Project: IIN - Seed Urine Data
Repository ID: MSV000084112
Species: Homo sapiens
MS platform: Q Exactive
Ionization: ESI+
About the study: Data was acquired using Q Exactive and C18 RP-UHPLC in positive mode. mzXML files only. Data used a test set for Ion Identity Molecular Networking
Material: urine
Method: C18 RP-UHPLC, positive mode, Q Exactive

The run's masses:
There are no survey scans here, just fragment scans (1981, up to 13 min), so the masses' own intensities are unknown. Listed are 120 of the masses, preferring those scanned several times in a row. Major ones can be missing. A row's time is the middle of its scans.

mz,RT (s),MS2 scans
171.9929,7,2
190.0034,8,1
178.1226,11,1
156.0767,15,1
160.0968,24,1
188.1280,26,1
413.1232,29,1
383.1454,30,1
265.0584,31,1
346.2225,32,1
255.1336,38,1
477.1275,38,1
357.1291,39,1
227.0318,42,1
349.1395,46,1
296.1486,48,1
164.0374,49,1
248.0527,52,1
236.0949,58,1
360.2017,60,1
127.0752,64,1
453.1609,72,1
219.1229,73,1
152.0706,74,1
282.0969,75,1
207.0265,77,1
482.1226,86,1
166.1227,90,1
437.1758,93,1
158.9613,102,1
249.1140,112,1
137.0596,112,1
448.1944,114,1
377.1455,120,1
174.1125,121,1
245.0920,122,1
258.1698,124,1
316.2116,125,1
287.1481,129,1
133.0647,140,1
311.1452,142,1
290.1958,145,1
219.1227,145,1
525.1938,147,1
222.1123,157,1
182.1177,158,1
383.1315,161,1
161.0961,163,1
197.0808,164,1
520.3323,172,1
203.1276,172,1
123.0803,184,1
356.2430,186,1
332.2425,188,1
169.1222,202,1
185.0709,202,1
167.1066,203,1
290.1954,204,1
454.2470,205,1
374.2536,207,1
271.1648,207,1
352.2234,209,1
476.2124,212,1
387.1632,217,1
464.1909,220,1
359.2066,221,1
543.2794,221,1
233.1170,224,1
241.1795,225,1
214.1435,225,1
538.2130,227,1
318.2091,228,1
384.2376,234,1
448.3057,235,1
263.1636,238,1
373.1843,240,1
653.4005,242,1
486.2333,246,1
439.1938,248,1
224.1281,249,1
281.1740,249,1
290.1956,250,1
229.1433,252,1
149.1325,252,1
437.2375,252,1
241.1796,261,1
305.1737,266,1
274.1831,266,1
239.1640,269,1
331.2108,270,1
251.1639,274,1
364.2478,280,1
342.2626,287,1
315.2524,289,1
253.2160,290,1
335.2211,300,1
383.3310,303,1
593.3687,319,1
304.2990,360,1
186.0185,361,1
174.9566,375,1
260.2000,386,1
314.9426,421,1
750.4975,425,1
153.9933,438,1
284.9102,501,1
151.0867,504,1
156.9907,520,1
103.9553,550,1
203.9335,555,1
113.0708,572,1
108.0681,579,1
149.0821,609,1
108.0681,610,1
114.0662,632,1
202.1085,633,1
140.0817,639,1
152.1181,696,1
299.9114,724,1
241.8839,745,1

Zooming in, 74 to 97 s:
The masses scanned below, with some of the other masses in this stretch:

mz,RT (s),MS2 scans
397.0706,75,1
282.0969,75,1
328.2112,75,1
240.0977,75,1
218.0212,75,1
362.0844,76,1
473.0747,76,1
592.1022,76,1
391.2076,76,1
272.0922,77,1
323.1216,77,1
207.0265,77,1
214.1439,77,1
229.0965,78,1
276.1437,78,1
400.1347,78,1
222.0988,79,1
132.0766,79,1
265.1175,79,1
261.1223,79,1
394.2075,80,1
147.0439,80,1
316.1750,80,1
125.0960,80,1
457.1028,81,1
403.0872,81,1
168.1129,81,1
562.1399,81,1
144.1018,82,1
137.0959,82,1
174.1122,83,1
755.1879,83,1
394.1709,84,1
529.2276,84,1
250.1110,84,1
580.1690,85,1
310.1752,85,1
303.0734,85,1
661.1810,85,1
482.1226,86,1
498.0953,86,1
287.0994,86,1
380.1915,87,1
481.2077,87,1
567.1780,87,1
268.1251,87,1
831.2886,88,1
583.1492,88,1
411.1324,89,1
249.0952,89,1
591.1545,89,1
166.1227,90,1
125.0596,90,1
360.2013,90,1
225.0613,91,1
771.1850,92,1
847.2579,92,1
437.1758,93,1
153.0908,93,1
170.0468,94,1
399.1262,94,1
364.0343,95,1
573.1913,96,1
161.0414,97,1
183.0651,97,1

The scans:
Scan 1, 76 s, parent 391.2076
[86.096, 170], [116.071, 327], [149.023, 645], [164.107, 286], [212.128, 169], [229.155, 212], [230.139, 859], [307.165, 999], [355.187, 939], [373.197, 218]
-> C17H31N2O8+; most likely C17H30N2O8 as [M+H]+. No structure assigned. Estimated probability 0.96. Likely class: Carboxylic acids and derivatives.
Chance of each structure for C17H30N2O8 [M+H]+: CC(C)CC(NCC(=O)C(O)C(O)C(O)CO)C(=O)N1CCCC1C(=O)O (in silico) 0.15 | none of these 0.85
Peak assignments: 373.197: C17H29N2O7+ (H2O lost) | 355.187: C17H27N2O6+ (2 H2O lost) | 307.165: C16H23N2O4+ | 230.139: C11H20NO4+ | 229.155: C11H21N2O3+ | 212.128: C11H18NO3+ | 164.107: C10H14NO+ | 149.023: C8H5O3+ | 116.071: C5H10NO2+ | 86.096: C5H12N+

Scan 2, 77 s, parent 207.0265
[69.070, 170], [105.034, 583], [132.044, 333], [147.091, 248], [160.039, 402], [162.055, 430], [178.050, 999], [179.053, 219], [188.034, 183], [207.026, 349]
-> Best ion formula, uncertain: C8H8NaO5+. This ion alone may not settle the call. Some main peaks are unassigned, so the spectrum may be mixed.

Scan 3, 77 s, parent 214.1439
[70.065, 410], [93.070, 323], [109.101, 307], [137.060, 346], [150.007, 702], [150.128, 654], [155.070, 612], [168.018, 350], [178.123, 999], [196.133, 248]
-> C11H20NO3+; most likely C11H19NO3 as [M+H]+. No structure assigned. Estimated probability 0.85.
Chance of each structure for C11H16O3 [M+NH4]+: Loliolide, CC1(C)CC(O)CC2(C)OC(=O)C=C12 0.14 | none of these 0.86
Peak assignments: 196.133: C11H18NO2+ (H2O lost) | 178.123: C11H16NO+ (2 H2O lost) | 155.070: C8H11O3+ (C3H9N lost) | 150.128: C10H16N+ (CH2O2 + H2O lost) | 137.060: C8H9O2+ | 109.101: C8H13+ | 93.070: C7H9+ | 70.065: C4H8N+

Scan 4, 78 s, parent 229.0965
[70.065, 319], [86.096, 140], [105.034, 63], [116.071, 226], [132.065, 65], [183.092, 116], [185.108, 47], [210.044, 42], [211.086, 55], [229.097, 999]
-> Ion formula C13H13N2O2+; adduct and structure open. A better scan would help confirm this. Estimated probability 0.93.
Chance of each structure for C13H12N2O2 [M+H]+: CC1=NC(C(=O)O)Cc2c1[nH]c1ccccc21 0.09 | 1,4,5,10-tetrahydrophenazine-1-carboxylic acid, O=C(O)C1C=CCC2=C1Nc1ccccc1N2 0.08 | none of these 0.83
Peak assignments: 229.097: precursor | 211.086: C13H11N2O+ (H2O lost) | 185.108: C12H13N2+ (CO2 lost) | 183.092: C12H11N2+ (CH2O2 lost) | 105.034: C7H5O+ | 70.065: C4H8N+

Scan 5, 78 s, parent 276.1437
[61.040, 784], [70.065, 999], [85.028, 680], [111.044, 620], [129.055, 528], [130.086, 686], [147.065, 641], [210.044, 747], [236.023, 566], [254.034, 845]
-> Best ion formula, uncertain: C12H22NO6+. Estimated probability 0.58.
Peak assignments: 147.065: C6H11O4+ | 130.086: C6H12NO2+ | 129.055: C6H9O3+ | 111.044: C6H7O2+ | 85.028: C4H5O2+ | 70.065: C4H8N+

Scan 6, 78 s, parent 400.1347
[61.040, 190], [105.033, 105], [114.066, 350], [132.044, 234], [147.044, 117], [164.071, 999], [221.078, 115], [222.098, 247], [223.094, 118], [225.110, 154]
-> Low-mass fragments fit 114.066 C4H8N3O+. No formula scored well. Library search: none.

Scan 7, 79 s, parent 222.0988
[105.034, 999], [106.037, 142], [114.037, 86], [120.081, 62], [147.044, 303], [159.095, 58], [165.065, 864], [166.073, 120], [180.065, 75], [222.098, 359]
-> [M+H]+ of C9H11N5O2; best candidate, uncertain: Isosepiapterin, CCC(=O)C1=Nc2c([nH]c(N)nc2=O)NC1. Estimated probability 0.62. Likely class: Pteridines and derivatives.
Chance of each structure: Isosepiapterin, CCC(=O)C1=Nc2c([nH]c(N)nc2=O)NC1 as [M+H]+ 0.62 | Dihydrobiopterin, CC(O)C(O)C1=Nc2c([nH]c(N)nc2=O)NC1 as [M+H-H2O]+ 0.08 | none of these 0.30
Peak assignments: 222.098: precursor | 166.073: C6H8N5O+ (C3H4O lost) | 165.065: C6H7N5O+•

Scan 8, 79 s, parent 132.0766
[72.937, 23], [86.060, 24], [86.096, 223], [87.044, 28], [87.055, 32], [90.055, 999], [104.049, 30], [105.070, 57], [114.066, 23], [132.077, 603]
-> Tentatively Creatine, CN(CC(=O)O)C(=N)N or a related isomer (C4H9N3O2, [M+H]+). Estimated probability 0.65. Likely class: Carboxylic acids and derivatives.
Chance of each structure for C4H9N3O2 [M+H]+: Creatine, CN(CC(=O)O)C(=N)N 0.44 | none of these 0.56
Peak assignments: 132.077: precursor | 90.055: C3H8NO2+ (CH2N2 lost)

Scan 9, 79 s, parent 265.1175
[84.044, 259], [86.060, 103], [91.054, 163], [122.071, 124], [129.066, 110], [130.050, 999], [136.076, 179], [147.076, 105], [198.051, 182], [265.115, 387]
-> Formula C13H16N2O4, ion [M+H]+. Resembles Phenylacetylglutamine (NC(=O)CCC(NC(=O)Cc1ccccc1)C(=O)O) but not peak for peak; possibly an isomer. Belongs to Organic acids and derivatives > Carboxylic acids and derivatives.
Peak assignments: 265.115: precursor | 147.076: C5H11N2O3+ | 136.076: C8H10NO+ | 130.050: C5H8NO3+ | 129.066: C5H9N2O2+ | 91.054: C7H7+ | 84.044: C4H6NO+

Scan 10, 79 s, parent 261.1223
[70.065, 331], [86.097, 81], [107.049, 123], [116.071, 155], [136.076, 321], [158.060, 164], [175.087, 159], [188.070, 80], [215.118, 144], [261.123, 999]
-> Tentatively cyclo(tyrosyl-prolyl), O=C1NC(Cc2ccc(O)cc2)C(=O)N2CCCC12 or a related isomer (C14H16N2O3, [M+H]+). Estimated probability 0.57. Likely class: Carboxylic acids and derivatives.
Peak assignments: 261.123: precursor | 215.118: C13H15N2O+ (CH2O2 lost) | 188.070: C11H10NO2+ (C3H7NO lost) | 175.087: C10H11N2O+ (C4H6O2 lost) | 158.060: C10H8NO+ | 136.076: C8H10NO+ | 116.071: C5H10NO2+ | 107.049: C7H7O+ | 86.097: C5H12N+ | 70.065: C4H8N+

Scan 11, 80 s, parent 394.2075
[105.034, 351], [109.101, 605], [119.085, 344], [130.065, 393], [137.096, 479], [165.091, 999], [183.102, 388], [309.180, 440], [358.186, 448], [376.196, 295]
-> Best ion formula, uncertain: C17H32NO9+. Estimated probability 0.57.
Peak assignments: 376.196: C17H30NO8+ (H2O lost) | 358.186: C17H28NO7+ (2 H2O lost) | 183.102: C10H15O3+ | 165.091: C10H13O2+ | 137.096: C9H13O+ | 130.065: C9H8N+ | 119.085: C9H11+ | 109.101: C8H13+ | 105.034: C7H5O+

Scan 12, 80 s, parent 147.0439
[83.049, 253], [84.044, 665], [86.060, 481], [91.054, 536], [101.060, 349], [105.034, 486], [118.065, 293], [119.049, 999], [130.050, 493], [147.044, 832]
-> Losses from the precursor: CO to 119.049, C2H2O to 105.034. Low-mass fragments fit 91.054 C7H7+, 86.060 C4H8NO+, 84.044 C4H6NO+, 83.049 C5H7O+. No formula scored well. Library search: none.

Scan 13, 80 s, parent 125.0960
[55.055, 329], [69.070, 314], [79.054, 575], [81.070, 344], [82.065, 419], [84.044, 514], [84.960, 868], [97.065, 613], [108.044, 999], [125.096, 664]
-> Losses from the precursor: C2H4 to 97.065, C2H6O to 79.054. Low-mass fragments fit 97.065 C6H9O+, 82.065 C5H8N+, 81.070 C6H9+, 79.054 C6H7+, 69.070 C5H9+, 55.055 C4H7+. No formula scored well. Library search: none.

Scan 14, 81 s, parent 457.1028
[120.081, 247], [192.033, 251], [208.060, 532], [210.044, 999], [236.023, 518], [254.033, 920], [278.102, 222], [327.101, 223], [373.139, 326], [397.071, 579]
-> Low-mass fragments fit 120.081 C8H10N+. No formula scored well. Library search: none.

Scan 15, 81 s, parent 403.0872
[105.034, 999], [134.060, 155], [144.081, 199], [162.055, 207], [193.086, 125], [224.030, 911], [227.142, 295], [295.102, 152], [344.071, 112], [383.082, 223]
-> Losses from the precursor: HF to 383.082. Low-mass fragments fit 144.081 C10H10N+. No formula scored well. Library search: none.

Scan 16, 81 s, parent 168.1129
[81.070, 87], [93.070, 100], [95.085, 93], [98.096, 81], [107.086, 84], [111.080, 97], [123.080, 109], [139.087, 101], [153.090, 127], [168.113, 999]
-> Ion formula C8H14N3O+; adduct and structure open. Estimated probability 0.99.
Peak assignments: 168.113: precursor | 153.090: C7H11N3O+• | 139.087: C7H11N2O+ (CH3N lost) | 111.080: C7H11O+ (CH3N3 lost) | 98.096: C6H12N+ (C2H2N2O lost) | 95.085: C7H11+ (CH3N3O lost) | 93.070: C7H9+ (CH5N3O lost) | 81.070: C6H9+ (C2H5N3O lost)

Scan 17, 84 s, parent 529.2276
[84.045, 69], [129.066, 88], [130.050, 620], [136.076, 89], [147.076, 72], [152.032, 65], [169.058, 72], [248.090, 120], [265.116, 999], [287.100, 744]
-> Elutes with scan 9, and the two masses fit one molecule, C13H16N2O4, as [M+H]+ there and [2M+H]+ here. The ion is then C26H33N4O8+.
Peak assignments: 248.090: C11H12N4O3+• | 147.076: C5H11N2O3+ | 136.076: C8H10NO+ | 130.050: C5H8NO3+ | 129.066: C5H9N2O2+ | 84.045: C4H6NO+

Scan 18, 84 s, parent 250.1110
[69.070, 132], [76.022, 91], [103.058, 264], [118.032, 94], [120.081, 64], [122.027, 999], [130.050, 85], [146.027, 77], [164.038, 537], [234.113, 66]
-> C10H20NO4S+; most likely C10H19NO4S as [M+H]+. No structure assigned. Estimated probability 0.70. Likely class: Carboxylic acids and derivatives.
Chance of each structure for C10H19NO4S [M+H]+: N-acetylfelinine*, CC(=O)NC(CSC(C)(C)CCO)C(=O)O 0.18 | none of these 0.82
Peak assignments: 164.038: C5H10NO3S+ (C5H10O lost) | 146.027: C5H8NO2S+ | 130.050: C5H8NO3+ | 122.027: C3H8NO2S+ | 120.081: C8H10N+ | 118.032: C4H8NOS+ | 103.058: C5H11S+ | 76.022: C2H6NS+ | 69.070: C5H9+

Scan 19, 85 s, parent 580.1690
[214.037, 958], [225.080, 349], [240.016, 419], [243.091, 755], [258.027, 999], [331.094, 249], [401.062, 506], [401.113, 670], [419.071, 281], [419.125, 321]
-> No formula scored well. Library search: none.

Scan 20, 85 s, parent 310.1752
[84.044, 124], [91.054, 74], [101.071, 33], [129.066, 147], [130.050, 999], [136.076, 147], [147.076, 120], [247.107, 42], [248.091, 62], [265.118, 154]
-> Best ion formula, uncertain: C15H24N3O4+. Estimated probability 0.89. Likely class: Carboxylic acids and derivatives.
Peak assignments: 265.118: C13H17N2O4+ (C2H7N lost) | 247.107: C13H15N2O3+ | 147.076: C5H11N2O3+ | 136.076: C8H10NO+ | 130.050: C5H8NO3+ | 129.066: C5H9N2O2+ | 91.054: C7H7+ | 84.044: C4H6NO+

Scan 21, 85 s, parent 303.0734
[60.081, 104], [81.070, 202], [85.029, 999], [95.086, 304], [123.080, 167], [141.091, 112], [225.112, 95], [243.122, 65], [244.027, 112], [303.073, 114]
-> Low-mass fragments fit 141.091 C8H13O2+, 123.080 C8H11O+, 95.086 C7H11+, 85.029 C4H5O2+, 81.070 C6H9+, 60.081 C3H10N+. No formula scored well. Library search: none.

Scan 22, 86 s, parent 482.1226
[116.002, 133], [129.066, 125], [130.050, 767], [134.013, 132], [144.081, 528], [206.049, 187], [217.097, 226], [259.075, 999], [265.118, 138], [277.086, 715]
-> Low-mass fragments fit 144.081 C10H10N+, 130.050 C5H8NO3+, 129.066 C5H9N2O2+. No formula scored well. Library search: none.

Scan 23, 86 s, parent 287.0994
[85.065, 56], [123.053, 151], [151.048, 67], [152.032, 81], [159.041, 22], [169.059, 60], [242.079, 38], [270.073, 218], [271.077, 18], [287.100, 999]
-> C13H16N2O4, [M+Na]+: Phenylacetylglutamine or an isomer (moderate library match). c1ccccc1CC(=O)NC(CCC(N)=O)C(=O)O. (Organic acids and derivatives > Carboxylic acids and derivatives).
Peak assignments: 287.100: precursor | 270.073: C13H13NNaO4+ (NH3 lost) | 169.059: C5H10N2NaO3+ | 152.032: C5H7NNaO3+ | 151.048: C5H8N2NaO2+ | 123.053: C4H8N2NaO+

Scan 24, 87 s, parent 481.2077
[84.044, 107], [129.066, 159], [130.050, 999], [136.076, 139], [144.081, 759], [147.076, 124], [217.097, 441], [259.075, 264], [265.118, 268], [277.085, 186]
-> Low-mass fragments fit 147.076 C5H11N2O3+, 144.081 C10H10N+, 136.076 C8H10NO+, 130.050 C5H8NO3+, 129.066 C5H9N2O2+, 84.044 C4H6NO+. Ranked ion formulas (unconfirmed): C25H29N4O6+, score 0.28. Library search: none.

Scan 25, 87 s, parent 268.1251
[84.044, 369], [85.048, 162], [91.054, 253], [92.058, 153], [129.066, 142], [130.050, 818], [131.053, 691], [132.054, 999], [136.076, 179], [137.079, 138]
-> Low-mass fragments fit 130.050 C5H8NO3+, 129.066 C5H9N2O2+, 84.044 C4H6NO+. No formula scored well. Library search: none.

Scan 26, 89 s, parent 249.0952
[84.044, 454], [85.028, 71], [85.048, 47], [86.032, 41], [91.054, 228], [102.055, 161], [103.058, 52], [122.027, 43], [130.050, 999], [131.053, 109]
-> Best ion formula, uncertain: C13H14NO4+. What was isolated is the M+1 isotope of that ion. Estimated probability 0.72.

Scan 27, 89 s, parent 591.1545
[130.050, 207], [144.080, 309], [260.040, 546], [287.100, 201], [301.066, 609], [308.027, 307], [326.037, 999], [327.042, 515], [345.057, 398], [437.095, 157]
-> Low-mass fragments fit 144.080 C10H10N+, 130.050 C5H8NO3+. Ranked ion formulas (unconfirmed): C18H32N4O16P+, score 0.30. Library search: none.

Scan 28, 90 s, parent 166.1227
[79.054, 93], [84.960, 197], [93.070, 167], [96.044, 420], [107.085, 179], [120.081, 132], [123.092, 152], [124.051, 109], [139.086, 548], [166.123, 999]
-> Ion formula C10H16NO+; adduct and structure open. Estimated probability 0.93.
Peak assignments: 166.123: precursor | 120.081: C8H10N+ (C2H6O lost) | 107.085: C8H11+ (C2H5NO lost) | 96.044: C5H6NO+ (C5H10 lost) | 93.070: C7H9+ (C3H7NO lost) | 79.054: C6H7+ (C4H9NO lost)

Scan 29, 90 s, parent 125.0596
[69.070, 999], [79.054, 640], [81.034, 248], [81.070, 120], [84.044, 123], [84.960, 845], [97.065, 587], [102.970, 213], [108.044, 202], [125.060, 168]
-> Ion formula C7H9O2+; adduct and structure open. This ion alone may not settle the call. Estimated probability 0.98.
Peak assignments: 125.060: precursor | 97.065: C6H9O+ (CO lost) | 81.070: C6H9+ (CO2 lost) | 81.034: C5H5O+ (C2H4O lost) | 79.054: C6H7+ (CH2O2 lost) | 69.070: C5H9+ (C2O2 lost)

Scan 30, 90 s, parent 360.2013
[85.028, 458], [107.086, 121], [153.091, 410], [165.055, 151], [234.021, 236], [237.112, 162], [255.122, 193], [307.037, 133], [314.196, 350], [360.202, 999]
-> Tentatively the lipid CAR 10:2;O3 (C17H29NO7, [M+H]+). Estimated probability 0.62.
Peak assignments: 360.202: precursor | 314.196: C16H28NO5+ (CH2O2 lost) | 255.122: C13H19O5+ | 165.055: C9H9O3+ | 153.091: C9H13O2+ | 107.086: C8H11+ | 85.028: C4H5O2+

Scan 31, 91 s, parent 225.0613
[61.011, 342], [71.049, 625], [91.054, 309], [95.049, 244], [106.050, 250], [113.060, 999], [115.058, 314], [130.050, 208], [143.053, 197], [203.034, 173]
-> C8H17O3S2+; most likely C8H16O3S2 as [M+H]+. No structure assigned. Estimated probability 0.75.
Peak assignments: 143.053: C7H11OS+ | 115.058: C6H11S+ | 113.060: C6H9O2+ | 95.049: C6H7O+ | 91.054: C7H7+ | 71.049: C4H7O+ | 61.011: C2H5S+

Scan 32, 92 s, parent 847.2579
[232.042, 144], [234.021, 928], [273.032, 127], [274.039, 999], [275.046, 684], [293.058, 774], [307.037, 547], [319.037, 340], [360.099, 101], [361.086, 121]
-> [2M+Na]+ of C15H20N6O8; best candidate, uncertain: N6-Threonylcarbamoyladenosine, CC(O)C(NC(=O)Nc1ncnc2c1ncn2C1OC(CO)C(O)C1O)C(=O)O. This ion alone may not settle the call. Estimated probability 0.56.

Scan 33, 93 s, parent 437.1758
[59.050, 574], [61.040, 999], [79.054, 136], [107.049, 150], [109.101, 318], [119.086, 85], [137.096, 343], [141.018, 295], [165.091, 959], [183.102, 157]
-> Best ion formula, uncertain: C17H29N2O11+. Estimated probability 0.51.
Peak assignments: 183.102: C10H15O3+ | 165.091: C10H13O2+ | 141.018: C6H5O4+ | 137.096: C9H13O+ | 119.086: C9H11+ | 109.101: C8H13+ | 107.049: C7H7O+ | 79.054: C6H7+ | 59.050: C3H7O+

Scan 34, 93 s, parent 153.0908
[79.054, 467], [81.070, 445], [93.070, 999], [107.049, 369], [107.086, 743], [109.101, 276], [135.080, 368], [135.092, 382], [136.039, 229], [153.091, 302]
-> Ion formula C9H13O2+; adduct and structure open. Estimated probability 1.00.
Peak assignments: 153.091: precursor | 135.080: C9H11O+ (H2O lost) | 109.101: C8H13+ (CO2 lost) | 107.086: C8H11+ (CH2O2 lost) | 107.049: C7H7O+ (C2H6O lost) | 93.070: C7H9+ (C2H4O2 lost) | 81.070: C6H9+ (C3H4O2 lost) | 79.054: C6H7+ (C3H6O2 lost)

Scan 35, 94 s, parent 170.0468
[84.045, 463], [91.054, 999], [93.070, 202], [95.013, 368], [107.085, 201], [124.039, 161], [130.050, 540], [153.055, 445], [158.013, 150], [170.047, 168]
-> Low-mass fragments fit 130.050 C5H8NO3+, 124.039 C6H6NO2+, 95.013 C5H3O2+, 93.070 C7H9+, 91.054 C7H7+, 84.045 C4H6NO+. No formula scored well. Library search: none.

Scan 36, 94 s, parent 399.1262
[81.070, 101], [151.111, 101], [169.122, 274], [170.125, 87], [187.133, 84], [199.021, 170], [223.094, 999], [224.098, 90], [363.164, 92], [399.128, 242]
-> C16H24NaO10+; most likely C16H24O10 as [M+Na]+. No structure assigned. Estimated probability 0.86.
Peak assignments: 399.128: precursor | 223.094: C10H16NaO4+ | 199.021: C6H8NaO6+ | 187.133: C10H19O3+ | 169.122: C10H17O2+ | 151.111: C10H15O+ | 81.070: C6H9+

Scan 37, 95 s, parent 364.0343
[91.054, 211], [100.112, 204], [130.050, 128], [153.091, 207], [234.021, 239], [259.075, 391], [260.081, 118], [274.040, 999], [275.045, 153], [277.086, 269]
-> Low-mass fragments fit 130.050 C5H8NO3+, 100.112 C6H14N+, 91.054 C7H7+. No formula scored well. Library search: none.

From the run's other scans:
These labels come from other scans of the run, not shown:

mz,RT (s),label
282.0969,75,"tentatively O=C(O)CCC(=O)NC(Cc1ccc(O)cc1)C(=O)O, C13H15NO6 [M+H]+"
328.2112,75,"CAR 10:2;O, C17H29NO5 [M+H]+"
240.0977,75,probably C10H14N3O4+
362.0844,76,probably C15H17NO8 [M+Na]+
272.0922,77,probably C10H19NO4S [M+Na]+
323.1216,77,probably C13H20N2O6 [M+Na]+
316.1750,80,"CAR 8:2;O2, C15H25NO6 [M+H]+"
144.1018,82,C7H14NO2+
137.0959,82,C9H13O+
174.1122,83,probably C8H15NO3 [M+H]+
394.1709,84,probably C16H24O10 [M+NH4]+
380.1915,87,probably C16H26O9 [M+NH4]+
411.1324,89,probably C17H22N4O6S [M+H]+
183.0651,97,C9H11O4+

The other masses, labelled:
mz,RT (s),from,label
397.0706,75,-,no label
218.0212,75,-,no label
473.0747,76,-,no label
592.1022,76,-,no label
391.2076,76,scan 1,probably C17H30N2O8 [M+H]+
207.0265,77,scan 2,tentatively C8H8NaO5+ (the spectrum may be mixed)
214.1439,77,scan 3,probably C11H19NO3 [M+H]+
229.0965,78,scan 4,probably C13H13N2O2+
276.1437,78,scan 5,tentatively C12H22NO6+
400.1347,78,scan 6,no label
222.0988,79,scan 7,"tentatively Isosepiapterin, C9H11N5O2 [M+H]+"
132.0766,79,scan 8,"tentatively Creatine or an isomer, C4H9N3O2 [M+H]+"
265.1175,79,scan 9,"tentatively Phenylacetylglutamine or an isomer, C13H16N2O4 [M+H]+"
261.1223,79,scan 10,"tentatively cyclo(tyrosyl-prolyl) or an isomer, C14H16N2O3 [M+H]+"
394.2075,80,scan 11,tentatively C17H32NO9+
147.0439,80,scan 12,no label
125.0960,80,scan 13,no label
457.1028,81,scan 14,no label
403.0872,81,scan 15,no label
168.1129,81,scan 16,C8H14N3O+
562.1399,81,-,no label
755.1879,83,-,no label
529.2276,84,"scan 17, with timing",probably [2M+H]+ of the molecule that gives 265.1175 (tentatively Phenylacetylglutamine or an isomer)
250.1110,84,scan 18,probably C10H19NO4S [M+H]+
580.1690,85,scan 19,no label
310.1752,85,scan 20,tentatively C15H24N3O4+
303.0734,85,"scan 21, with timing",probably [M+K]+ of the molecule that gives 287.0994 (tentatively Phenylacetylglutamine or an isomer)
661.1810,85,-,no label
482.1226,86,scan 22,no label
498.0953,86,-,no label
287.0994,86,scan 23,"tentatively Phenylacetylglutamine or an isomer, C13H16N2O4 [M+Na]+"
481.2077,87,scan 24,no label
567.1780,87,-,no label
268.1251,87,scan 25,no label
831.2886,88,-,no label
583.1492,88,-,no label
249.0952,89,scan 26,perhaps an isotope peak of C13H14NO4+
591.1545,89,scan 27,no label
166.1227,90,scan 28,C10H16NO+
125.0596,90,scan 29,probably C7H9O2+
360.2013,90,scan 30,"tentatively CAR 10:2;O3, C17H29NO7 [M+H]+"
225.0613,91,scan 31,probably C8H16O3S2 [M+H]+
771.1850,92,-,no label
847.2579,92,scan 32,"tentatively N6-Threonylcarbamoyladenosine, C15H20N6O8 [2M+Na]+"
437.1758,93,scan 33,tentatively C17H29N2O11+
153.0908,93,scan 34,C9H13O2+
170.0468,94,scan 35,no label
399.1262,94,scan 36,probably C16H24O10 [M+Na]+
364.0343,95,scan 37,no label
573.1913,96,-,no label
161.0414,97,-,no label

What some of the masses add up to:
- At 79 s, 2 masses probably come from one molecule, tentatively Phenylacetylglutamine or an isomer (C13H16N2O4): 265.1175 [M+H]+ and 529.2276 [2M+H]+.
- At 86 s, 2 masses probably come from one molecule, tentatively Phenylacetylglutamine or an isomer (C13H16N2O4): 287.0994 [M+Na]+ and 303.0734 [M+K]+.